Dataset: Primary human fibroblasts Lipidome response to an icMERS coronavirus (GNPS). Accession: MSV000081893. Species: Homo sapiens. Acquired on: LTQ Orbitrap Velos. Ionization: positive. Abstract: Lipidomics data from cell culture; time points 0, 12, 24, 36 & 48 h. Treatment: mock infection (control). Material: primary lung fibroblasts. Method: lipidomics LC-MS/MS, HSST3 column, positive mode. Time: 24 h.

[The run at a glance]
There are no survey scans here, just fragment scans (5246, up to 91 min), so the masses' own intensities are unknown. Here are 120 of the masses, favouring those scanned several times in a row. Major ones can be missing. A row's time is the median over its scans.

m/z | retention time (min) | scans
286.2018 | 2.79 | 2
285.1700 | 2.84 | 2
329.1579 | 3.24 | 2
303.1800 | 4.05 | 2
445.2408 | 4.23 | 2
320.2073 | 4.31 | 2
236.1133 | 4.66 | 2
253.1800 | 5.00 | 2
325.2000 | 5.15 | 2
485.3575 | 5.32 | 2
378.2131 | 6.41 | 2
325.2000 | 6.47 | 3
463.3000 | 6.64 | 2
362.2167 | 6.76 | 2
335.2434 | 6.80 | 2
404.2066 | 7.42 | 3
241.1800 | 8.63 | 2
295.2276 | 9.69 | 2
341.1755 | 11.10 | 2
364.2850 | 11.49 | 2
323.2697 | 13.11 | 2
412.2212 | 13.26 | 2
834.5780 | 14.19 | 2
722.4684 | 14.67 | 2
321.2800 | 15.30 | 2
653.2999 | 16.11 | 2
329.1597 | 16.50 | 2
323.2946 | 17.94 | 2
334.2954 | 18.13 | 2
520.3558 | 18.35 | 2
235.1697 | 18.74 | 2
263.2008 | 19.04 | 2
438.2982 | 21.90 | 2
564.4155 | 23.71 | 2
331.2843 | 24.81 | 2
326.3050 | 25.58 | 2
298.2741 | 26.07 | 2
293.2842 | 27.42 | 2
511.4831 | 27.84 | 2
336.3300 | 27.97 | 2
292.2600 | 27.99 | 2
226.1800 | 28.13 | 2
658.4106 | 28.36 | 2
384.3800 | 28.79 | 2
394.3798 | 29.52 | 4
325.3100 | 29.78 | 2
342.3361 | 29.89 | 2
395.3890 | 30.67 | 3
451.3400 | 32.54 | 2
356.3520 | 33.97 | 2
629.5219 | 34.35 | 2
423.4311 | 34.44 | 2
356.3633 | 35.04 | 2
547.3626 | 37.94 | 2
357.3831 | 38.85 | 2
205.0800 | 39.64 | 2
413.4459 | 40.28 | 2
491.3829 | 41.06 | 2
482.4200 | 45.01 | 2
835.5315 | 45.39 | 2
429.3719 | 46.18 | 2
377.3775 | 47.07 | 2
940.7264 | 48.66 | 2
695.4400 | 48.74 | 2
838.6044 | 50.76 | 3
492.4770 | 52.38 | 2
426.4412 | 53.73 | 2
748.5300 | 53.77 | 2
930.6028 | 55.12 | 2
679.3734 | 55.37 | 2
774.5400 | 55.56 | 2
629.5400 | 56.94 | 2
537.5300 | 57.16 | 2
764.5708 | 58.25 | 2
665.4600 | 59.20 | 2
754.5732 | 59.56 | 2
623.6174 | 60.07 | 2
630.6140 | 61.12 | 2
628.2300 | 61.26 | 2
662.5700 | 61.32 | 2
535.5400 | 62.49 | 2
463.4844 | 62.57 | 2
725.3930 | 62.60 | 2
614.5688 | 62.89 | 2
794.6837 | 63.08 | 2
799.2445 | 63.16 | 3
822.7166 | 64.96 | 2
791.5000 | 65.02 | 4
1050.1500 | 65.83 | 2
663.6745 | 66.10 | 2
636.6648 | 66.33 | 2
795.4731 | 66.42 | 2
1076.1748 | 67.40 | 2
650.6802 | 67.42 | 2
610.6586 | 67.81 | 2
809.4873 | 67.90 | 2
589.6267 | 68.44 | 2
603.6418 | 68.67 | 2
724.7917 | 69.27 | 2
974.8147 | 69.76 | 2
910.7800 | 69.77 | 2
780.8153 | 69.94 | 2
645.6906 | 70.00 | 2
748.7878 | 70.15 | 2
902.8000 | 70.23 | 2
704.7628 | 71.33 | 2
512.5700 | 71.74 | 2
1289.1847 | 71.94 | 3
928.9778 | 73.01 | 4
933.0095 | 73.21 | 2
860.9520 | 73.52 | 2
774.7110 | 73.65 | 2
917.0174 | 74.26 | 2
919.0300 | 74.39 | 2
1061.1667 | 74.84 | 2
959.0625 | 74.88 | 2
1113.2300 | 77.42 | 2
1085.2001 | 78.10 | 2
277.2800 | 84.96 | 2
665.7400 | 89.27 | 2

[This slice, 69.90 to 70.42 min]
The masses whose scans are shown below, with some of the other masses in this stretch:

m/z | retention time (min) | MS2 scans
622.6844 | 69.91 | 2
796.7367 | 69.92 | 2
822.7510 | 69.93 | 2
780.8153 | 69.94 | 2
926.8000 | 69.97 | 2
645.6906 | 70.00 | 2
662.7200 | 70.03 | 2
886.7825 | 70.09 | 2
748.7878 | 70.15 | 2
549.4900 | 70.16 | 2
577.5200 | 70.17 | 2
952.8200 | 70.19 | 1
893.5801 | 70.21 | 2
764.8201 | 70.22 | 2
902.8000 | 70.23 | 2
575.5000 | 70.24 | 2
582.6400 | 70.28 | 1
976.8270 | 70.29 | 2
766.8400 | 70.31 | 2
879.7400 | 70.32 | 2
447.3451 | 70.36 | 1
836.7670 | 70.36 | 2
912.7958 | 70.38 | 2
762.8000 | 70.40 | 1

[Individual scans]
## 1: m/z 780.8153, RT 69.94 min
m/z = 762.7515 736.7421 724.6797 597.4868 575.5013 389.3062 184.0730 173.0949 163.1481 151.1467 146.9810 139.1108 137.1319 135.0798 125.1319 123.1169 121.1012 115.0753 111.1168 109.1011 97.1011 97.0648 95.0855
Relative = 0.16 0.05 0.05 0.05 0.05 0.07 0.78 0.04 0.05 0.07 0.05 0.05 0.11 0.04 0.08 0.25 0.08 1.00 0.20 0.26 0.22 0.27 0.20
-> Low-mass fragments fit 163.1481 C12H19+, 125.1319 C9H17+, 123.1169 C9H15+, 121.1012 C9H13+, 111.1168 C8H15+, 109.1011 C8H13+, 97.1011 C7H13+, 95.0855 C7H11+.

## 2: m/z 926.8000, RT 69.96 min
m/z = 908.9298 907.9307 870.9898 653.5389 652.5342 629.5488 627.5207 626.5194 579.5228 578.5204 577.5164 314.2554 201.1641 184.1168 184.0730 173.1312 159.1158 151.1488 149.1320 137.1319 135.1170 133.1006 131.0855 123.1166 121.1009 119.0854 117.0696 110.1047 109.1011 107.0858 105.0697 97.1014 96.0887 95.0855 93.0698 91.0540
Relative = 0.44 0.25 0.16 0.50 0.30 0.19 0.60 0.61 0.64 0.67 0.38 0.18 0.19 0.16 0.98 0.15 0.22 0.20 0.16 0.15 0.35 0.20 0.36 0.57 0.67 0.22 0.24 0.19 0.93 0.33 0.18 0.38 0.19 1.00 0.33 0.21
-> Low-mass fragments fit 151.1488 C11H19+, 135.1170 C10H15+, 131.0855 C10H11+, 123.1166 C9H15+, 121.1009 C9H13+, 119.0854 C9H11+, 109.1011 C8H13+, 107.0858 C8H11+, 105.0697 C8H9+, 97.1014 C7H13+, 95.0855 C7H11+, 93.0698 C7H9+, 91.0540 C7H7+.

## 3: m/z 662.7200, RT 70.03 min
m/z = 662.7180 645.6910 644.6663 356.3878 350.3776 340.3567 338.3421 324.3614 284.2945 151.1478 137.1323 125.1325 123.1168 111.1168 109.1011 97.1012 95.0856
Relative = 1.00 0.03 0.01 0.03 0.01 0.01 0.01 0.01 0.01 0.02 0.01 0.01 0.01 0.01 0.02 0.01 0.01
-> Ranked ion formulas (unconfirmed): C45H92NO+, score 0.79. Top candidate: [M+NH4]+ of C45H88O. If C45H92NO+: assigned product ions: 645.6910 C45H89O+, 356.3878 C23H50NO+, 350.3776 C24H48N+, 340.3567 C22H46NO+, 338.3421 C22H44NO+, 324.3614 C22H46N+, 284.2945 C18H38NO+, 151.1478 C11H19+, 137.1323 C10H17+, 125.1325 C9H17+, 123.1168 C9H15+, 111.1168 C8H15+, 109.1011 C8H13+, 97.1012 C7H13+, 95.0856 C7H11+. Losses from the precursor: NH3 to 645.6910.

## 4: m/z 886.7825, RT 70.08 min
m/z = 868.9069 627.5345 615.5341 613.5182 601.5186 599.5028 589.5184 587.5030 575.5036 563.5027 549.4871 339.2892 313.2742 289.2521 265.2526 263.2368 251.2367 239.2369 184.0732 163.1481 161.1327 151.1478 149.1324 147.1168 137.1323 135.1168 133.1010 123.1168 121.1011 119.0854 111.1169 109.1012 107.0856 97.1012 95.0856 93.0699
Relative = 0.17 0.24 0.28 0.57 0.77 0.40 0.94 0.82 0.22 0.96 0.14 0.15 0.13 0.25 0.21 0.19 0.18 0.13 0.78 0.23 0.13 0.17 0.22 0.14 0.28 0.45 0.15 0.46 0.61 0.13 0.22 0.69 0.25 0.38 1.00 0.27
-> triacylglycerol; TG 53:4; C56H100O6; [M+NH4]+.
Assigned peaks:
627.5345 C41H71O4+
615.5341 C40H71O4+
613.5182 C40H69O4+
601.5186 C39H69O4+
599.5028 C39H67O4+
589.5184 C38H69O4+
587.5030 C38H67O4+
575.5036 C37H67O4+
563.5027 C36H67O4+
549.4871 C35H65O4+
339.2892 C21H39O3+
313.2742 C19H37O3+
289.2521 C20H33O+
265.2526 C18H33O+
263.2368 C18H31O+
251.2367 C17H31O+
239.2369 C16H31O+
163.1481 C12H19+
161.1327 C12H17+
151.1478 C11H19+
149.1324 C11H17+
147.1168 C11H15+
137.1323 C10H17+
135.1168 C10H15+
133.1010 C10H13+
123.1168 C9H15+
121.1011 C9H13+
119.0854 C9H11+
111.1169 C8H15+
109.1012 C8H13+
107.0856 C8H11+
97.1012 C7H13+
95.0856 C7H11+
93.0699 C7H9+

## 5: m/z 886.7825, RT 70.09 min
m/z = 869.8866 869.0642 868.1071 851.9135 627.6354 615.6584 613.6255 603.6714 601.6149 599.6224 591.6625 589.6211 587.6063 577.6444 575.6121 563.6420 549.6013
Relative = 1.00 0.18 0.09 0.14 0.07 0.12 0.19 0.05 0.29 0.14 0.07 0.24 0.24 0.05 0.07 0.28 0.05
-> Ion formula probably C56H104NO6+.

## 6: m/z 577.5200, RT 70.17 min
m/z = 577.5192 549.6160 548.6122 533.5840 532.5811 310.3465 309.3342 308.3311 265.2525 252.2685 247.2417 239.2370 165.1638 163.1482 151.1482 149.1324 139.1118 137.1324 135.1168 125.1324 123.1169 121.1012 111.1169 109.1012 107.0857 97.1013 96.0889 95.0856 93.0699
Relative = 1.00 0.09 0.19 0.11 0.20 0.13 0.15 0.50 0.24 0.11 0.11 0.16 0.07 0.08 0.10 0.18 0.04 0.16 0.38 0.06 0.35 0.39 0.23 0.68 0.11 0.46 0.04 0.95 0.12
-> Ion C37H69O4+, likely [M+H-H2O]+ of C37H70O5; structure open. (p = 0.92). Class: Glycerolipids.
Assigned peaks:
577.5192 C37H69O4+ (precursor)
265.2525 C18H33O+
247.2417 C18H31+
239.2370 C16H31O+
165.1638 C12H21+
163.1482 C12H19+
151.1482 C11H19+
149.1324 C11H17+
139.1118 C9H15O+
137.1324 C10H17+
135.1168 C10H15+
125.1324 C9H17+
123.1169 C9H15+
121.1012 C9H13+
111.1169 C8H15+
109.1012 C8H13+
107.0857 C8H11+
97.1013 C7H13+
95.0856 C7H11+
93.0699 C7H9+

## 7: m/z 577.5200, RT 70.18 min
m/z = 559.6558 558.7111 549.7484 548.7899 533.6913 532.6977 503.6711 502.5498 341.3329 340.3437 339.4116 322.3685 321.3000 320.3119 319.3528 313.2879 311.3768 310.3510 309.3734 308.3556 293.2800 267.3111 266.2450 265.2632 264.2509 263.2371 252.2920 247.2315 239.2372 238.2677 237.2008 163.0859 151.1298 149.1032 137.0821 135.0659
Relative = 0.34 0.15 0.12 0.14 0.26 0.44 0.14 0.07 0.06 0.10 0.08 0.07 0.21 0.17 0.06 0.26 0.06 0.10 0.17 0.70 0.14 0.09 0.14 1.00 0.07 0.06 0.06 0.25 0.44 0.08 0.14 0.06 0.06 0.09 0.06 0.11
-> The ion is C37H69O4+. This scan alone may not settle the call.

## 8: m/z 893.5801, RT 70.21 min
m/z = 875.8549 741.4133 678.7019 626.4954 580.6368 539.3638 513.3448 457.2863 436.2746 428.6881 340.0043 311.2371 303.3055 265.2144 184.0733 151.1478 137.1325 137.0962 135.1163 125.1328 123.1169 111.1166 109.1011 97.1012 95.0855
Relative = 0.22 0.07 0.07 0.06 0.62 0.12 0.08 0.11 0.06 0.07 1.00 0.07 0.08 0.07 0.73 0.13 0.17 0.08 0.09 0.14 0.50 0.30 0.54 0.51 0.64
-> Low-mass fragments fit 137.1325 C10H17+, 125.1328 C9H17+, 123.1169 C9H15+, 111.1166 C8H15+, 109.1011 C8H13+, 97.1012 C7H13+, 95.0855 C7H11+.

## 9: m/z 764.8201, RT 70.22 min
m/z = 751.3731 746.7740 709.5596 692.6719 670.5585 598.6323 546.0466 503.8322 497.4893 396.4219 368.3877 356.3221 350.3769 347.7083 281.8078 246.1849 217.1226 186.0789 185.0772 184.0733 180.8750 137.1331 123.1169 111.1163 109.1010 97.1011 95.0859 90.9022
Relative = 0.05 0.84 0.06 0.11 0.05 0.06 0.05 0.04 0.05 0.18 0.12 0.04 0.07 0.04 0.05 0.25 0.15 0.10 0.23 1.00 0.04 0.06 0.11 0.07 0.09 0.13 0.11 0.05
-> Low-mass fragments fit 137.1331 C10H17+, 123.1169 C9H15+, 111.1163 C8H15+, 109.1010 C8H13+, 97.1011 C7H13+, 95.0859 C7H11+.

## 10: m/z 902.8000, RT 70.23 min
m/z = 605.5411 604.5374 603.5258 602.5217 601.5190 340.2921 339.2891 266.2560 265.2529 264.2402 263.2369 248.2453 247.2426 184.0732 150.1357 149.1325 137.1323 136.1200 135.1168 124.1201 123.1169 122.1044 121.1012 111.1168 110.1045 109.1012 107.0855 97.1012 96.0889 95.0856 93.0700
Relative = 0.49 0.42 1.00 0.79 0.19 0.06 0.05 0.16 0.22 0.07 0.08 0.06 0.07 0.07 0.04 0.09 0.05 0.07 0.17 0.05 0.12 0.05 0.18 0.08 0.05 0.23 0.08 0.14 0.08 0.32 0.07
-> Low-mass fragments fit 149.1325 C11H17+, 137.1323 C10H17+, 135.1168 C10H15+, 123.1169 C9H15+, 121.1012 C9H13+, 111.1168 C8H15+, 109.1012 C8H13+, 107.0855 C8H11+, 97.1012 C7H13+, 95.0856 C7H11+, 93.0700 C7H9+.

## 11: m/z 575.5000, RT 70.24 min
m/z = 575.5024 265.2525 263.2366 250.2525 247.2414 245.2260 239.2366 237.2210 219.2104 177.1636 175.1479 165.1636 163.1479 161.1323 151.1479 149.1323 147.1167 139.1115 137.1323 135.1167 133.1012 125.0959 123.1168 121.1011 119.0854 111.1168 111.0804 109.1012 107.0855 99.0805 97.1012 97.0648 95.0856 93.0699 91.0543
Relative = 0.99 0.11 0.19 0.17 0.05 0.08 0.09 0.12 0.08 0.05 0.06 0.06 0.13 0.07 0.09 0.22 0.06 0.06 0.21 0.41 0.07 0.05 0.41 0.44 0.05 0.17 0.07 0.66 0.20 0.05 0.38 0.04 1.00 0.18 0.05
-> Ion C37H67O4+, likely [M+H-H2O]+ of C37H68O5; structure open. (p = 0.84). Class: Glycerolipids. This scan alone may not settle the call.
Assigned peaks:
575.5024 C37H67O4+ (precursor)
265.2525 C18H33O+
263.2366 C18H31O+
247.2414 C18H31+
245.2260 C18H29+
239.2366 C16H31O+
237.2210 C16H29O+
219.2104 C16H27+
177.1636 C13H21+
175.1479 C13H19+
165.1636 C12H21+
163.1479 C12H19+
161.1323 C12H17+
151.1479 C11H19+
149.1323 C11H17+
147.1167 C11H15+
139.1115 C9H15O+
137.1323 C10H17+
135.1167 C10H15+
133.1012 C10H13+
125.0959 C8H13O+
123.1168 C9H15+
121.1011 C9H13+
119.0854 C9H11+
111.1168 C8H15+
111.0804 C7H11O+
109.1012 C8H13+
107.0855 C8H11+
99.0805 C6H11O+
97.1012 C7H13+
97.0648 C6H9O+
95.0856 C7H11+
93.0699 C7H9+
91.0543 C7H7+

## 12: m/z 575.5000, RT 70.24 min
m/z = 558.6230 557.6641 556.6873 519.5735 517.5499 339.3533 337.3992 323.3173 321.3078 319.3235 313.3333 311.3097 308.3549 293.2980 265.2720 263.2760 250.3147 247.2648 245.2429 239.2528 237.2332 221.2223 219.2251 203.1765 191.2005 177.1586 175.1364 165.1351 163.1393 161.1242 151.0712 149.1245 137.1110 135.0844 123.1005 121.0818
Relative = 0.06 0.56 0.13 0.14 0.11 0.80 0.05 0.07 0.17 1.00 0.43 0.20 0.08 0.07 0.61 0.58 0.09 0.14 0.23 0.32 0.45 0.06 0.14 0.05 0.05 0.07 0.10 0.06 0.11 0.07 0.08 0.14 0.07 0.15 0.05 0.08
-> The ion is C37H67O4+. This scan alone may not settle the call.

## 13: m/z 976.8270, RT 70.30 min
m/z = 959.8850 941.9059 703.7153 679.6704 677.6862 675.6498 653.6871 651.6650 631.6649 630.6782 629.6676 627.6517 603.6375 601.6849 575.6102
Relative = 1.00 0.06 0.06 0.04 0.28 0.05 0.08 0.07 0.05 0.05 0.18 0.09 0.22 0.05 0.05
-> Ion formula probably C63H110NO6+. Some main peaks are unassigned, so the spectrum may be mixed.

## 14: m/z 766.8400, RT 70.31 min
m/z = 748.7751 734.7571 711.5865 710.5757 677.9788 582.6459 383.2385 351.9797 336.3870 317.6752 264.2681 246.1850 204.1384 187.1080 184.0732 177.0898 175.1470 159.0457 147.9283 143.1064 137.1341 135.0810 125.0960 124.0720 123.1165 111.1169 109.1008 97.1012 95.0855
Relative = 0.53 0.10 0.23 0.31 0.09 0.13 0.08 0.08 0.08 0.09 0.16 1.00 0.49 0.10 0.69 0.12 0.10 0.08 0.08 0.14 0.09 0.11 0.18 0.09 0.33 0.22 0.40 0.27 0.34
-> Low-mass fragments fit 123.1165 C9H15+, 111.1169 C8H15+, 97.1012 C7H13+, 95.0855 C7H11+.

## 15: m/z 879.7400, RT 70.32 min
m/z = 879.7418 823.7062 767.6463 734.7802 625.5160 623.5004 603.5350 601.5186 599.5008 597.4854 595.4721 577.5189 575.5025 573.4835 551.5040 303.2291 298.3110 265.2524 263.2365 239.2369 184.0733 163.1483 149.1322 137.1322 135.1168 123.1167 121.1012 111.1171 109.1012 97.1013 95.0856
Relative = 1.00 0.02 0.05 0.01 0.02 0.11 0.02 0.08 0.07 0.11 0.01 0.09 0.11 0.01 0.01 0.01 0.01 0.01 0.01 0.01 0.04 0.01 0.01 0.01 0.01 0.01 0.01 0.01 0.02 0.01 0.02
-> Low-mass fragments fit 137.1322 C10H17+, 135.1168 C10H15+, 123.1167 C9H15+, 121.1012 C9H13+, 111.1171 C8H15+, 109.1012 C8H13+, 97.1013 C7H13+, 95.0856 C7H11+.

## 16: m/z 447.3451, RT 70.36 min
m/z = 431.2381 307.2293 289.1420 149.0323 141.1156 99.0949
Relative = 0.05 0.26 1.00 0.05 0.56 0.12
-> Ion formula probably C28H47O4+. Some main peaks are unassigned, so the spectrum may be mixed.

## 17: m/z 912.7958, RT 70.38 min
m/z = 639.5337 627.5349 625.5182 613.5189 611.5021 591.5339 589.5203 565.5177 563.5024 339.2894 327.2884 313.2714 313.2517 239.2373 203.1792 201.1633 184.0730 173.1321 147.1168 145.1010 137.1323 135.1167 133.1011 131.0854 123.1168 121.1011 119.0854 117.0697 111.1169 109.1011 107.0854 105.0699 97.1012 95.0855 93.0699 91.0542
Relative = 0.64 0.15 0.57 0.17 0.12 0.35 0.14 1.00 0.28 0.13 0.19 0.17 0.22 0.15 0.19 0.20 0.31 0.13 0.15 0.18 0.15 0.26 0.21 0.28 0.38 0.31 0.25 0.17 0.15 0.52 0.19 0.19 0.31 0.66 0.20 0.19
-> [M+NH4]+ of TG 55:5, C58H102O6 (rule-based lipid annotation).
Assigned peaks:
639.5337 C42H71O4+
627.5349 C41H71O4+
625.5182 C41H69O4+
613.5189 C40H69O4+
611.5021 C40H67O4+
591.5339 C38H71O4+
589.5203 C38H69O4+
565.5177 C36H69O4+
563.5024 C36H67O4+
339.2894 C21H39O3+
327.2884 C20H39O3+
313.2714 C19H37O3+
313.2517 C22H33O+
239.2373 C16H31O+
203.1792 C15H23+
201.1633 C15H21+
173.1321 C13H17+
147.1168 C11H15+
145.1010 C11H13+
137.1323 C10H17+
135.1167 C10H15+
133.1011 C10H13+
131.0854 C10H11+
123.1168 C9H15+
121.1011 C9H13+
119.0854 C9H11+
117.0697 C9H9+
111.1169 C8H15+
109.1011 C8H13+
107.0854 C8H11+
105.0699 C8H9+
97.1012 C7H13+
95.0855 C7H11+
93.0699 C7H9+
91.0542 C7H7+

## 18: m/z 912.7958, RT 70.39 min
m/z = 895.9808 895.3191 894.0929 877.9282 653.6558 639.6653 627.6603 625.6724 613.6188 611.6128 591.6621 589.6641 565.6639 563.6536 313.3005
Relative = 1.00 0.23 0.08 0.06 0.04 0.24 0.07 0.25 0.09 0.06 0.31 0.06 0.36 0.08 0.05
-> Ion formula probably C58H106NO6+.

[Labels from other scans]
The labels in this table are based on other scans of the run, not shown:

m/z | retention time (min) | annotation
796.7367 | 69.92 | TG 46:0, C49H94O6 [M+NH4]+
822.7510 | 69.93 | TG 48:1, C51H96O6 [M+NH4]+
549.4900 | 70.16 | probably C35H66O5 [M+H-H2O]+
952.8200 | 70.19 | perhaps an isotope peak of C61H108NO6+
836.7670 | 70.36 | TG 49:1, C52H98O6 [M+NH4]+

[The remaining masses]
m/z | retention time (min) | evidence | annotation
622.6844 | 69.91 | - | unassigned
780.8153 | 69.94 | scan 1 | unassigned
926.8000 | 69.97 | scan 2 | unassigned
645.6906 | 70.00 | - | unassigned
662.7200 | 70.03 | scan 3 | unassigned
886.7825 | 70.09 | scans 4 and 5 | TG 53:4, C56H100O6 [M+NH4]+
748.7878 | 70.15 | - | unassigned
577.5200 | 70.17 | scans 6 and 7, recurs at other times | probably C37H70O5 [M+H-H2O]+ (perhaps background, or a peak's tail)
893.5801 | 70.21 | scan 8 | unassigned
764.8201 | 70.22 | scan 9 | unassigned
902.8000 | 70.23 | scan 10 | unassigned
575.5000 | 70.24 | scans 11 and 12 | probably C37H68O5 [M+H-H2O]+
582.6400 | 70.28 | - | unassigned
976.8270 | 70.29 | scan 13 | tentatively C63H110NO6+ (the spectrum may be mixed)
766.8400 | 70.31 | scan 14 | unassigned
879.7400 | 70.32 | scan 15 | unassigned
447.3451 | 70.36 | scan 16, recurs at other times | tentatively C28H47O4+ (the spectrum may be mixed) (perhaps background, or a peak's tail)
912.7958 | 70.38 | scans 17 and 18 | TG 55:5, C58H102O6 [M+NH4]+
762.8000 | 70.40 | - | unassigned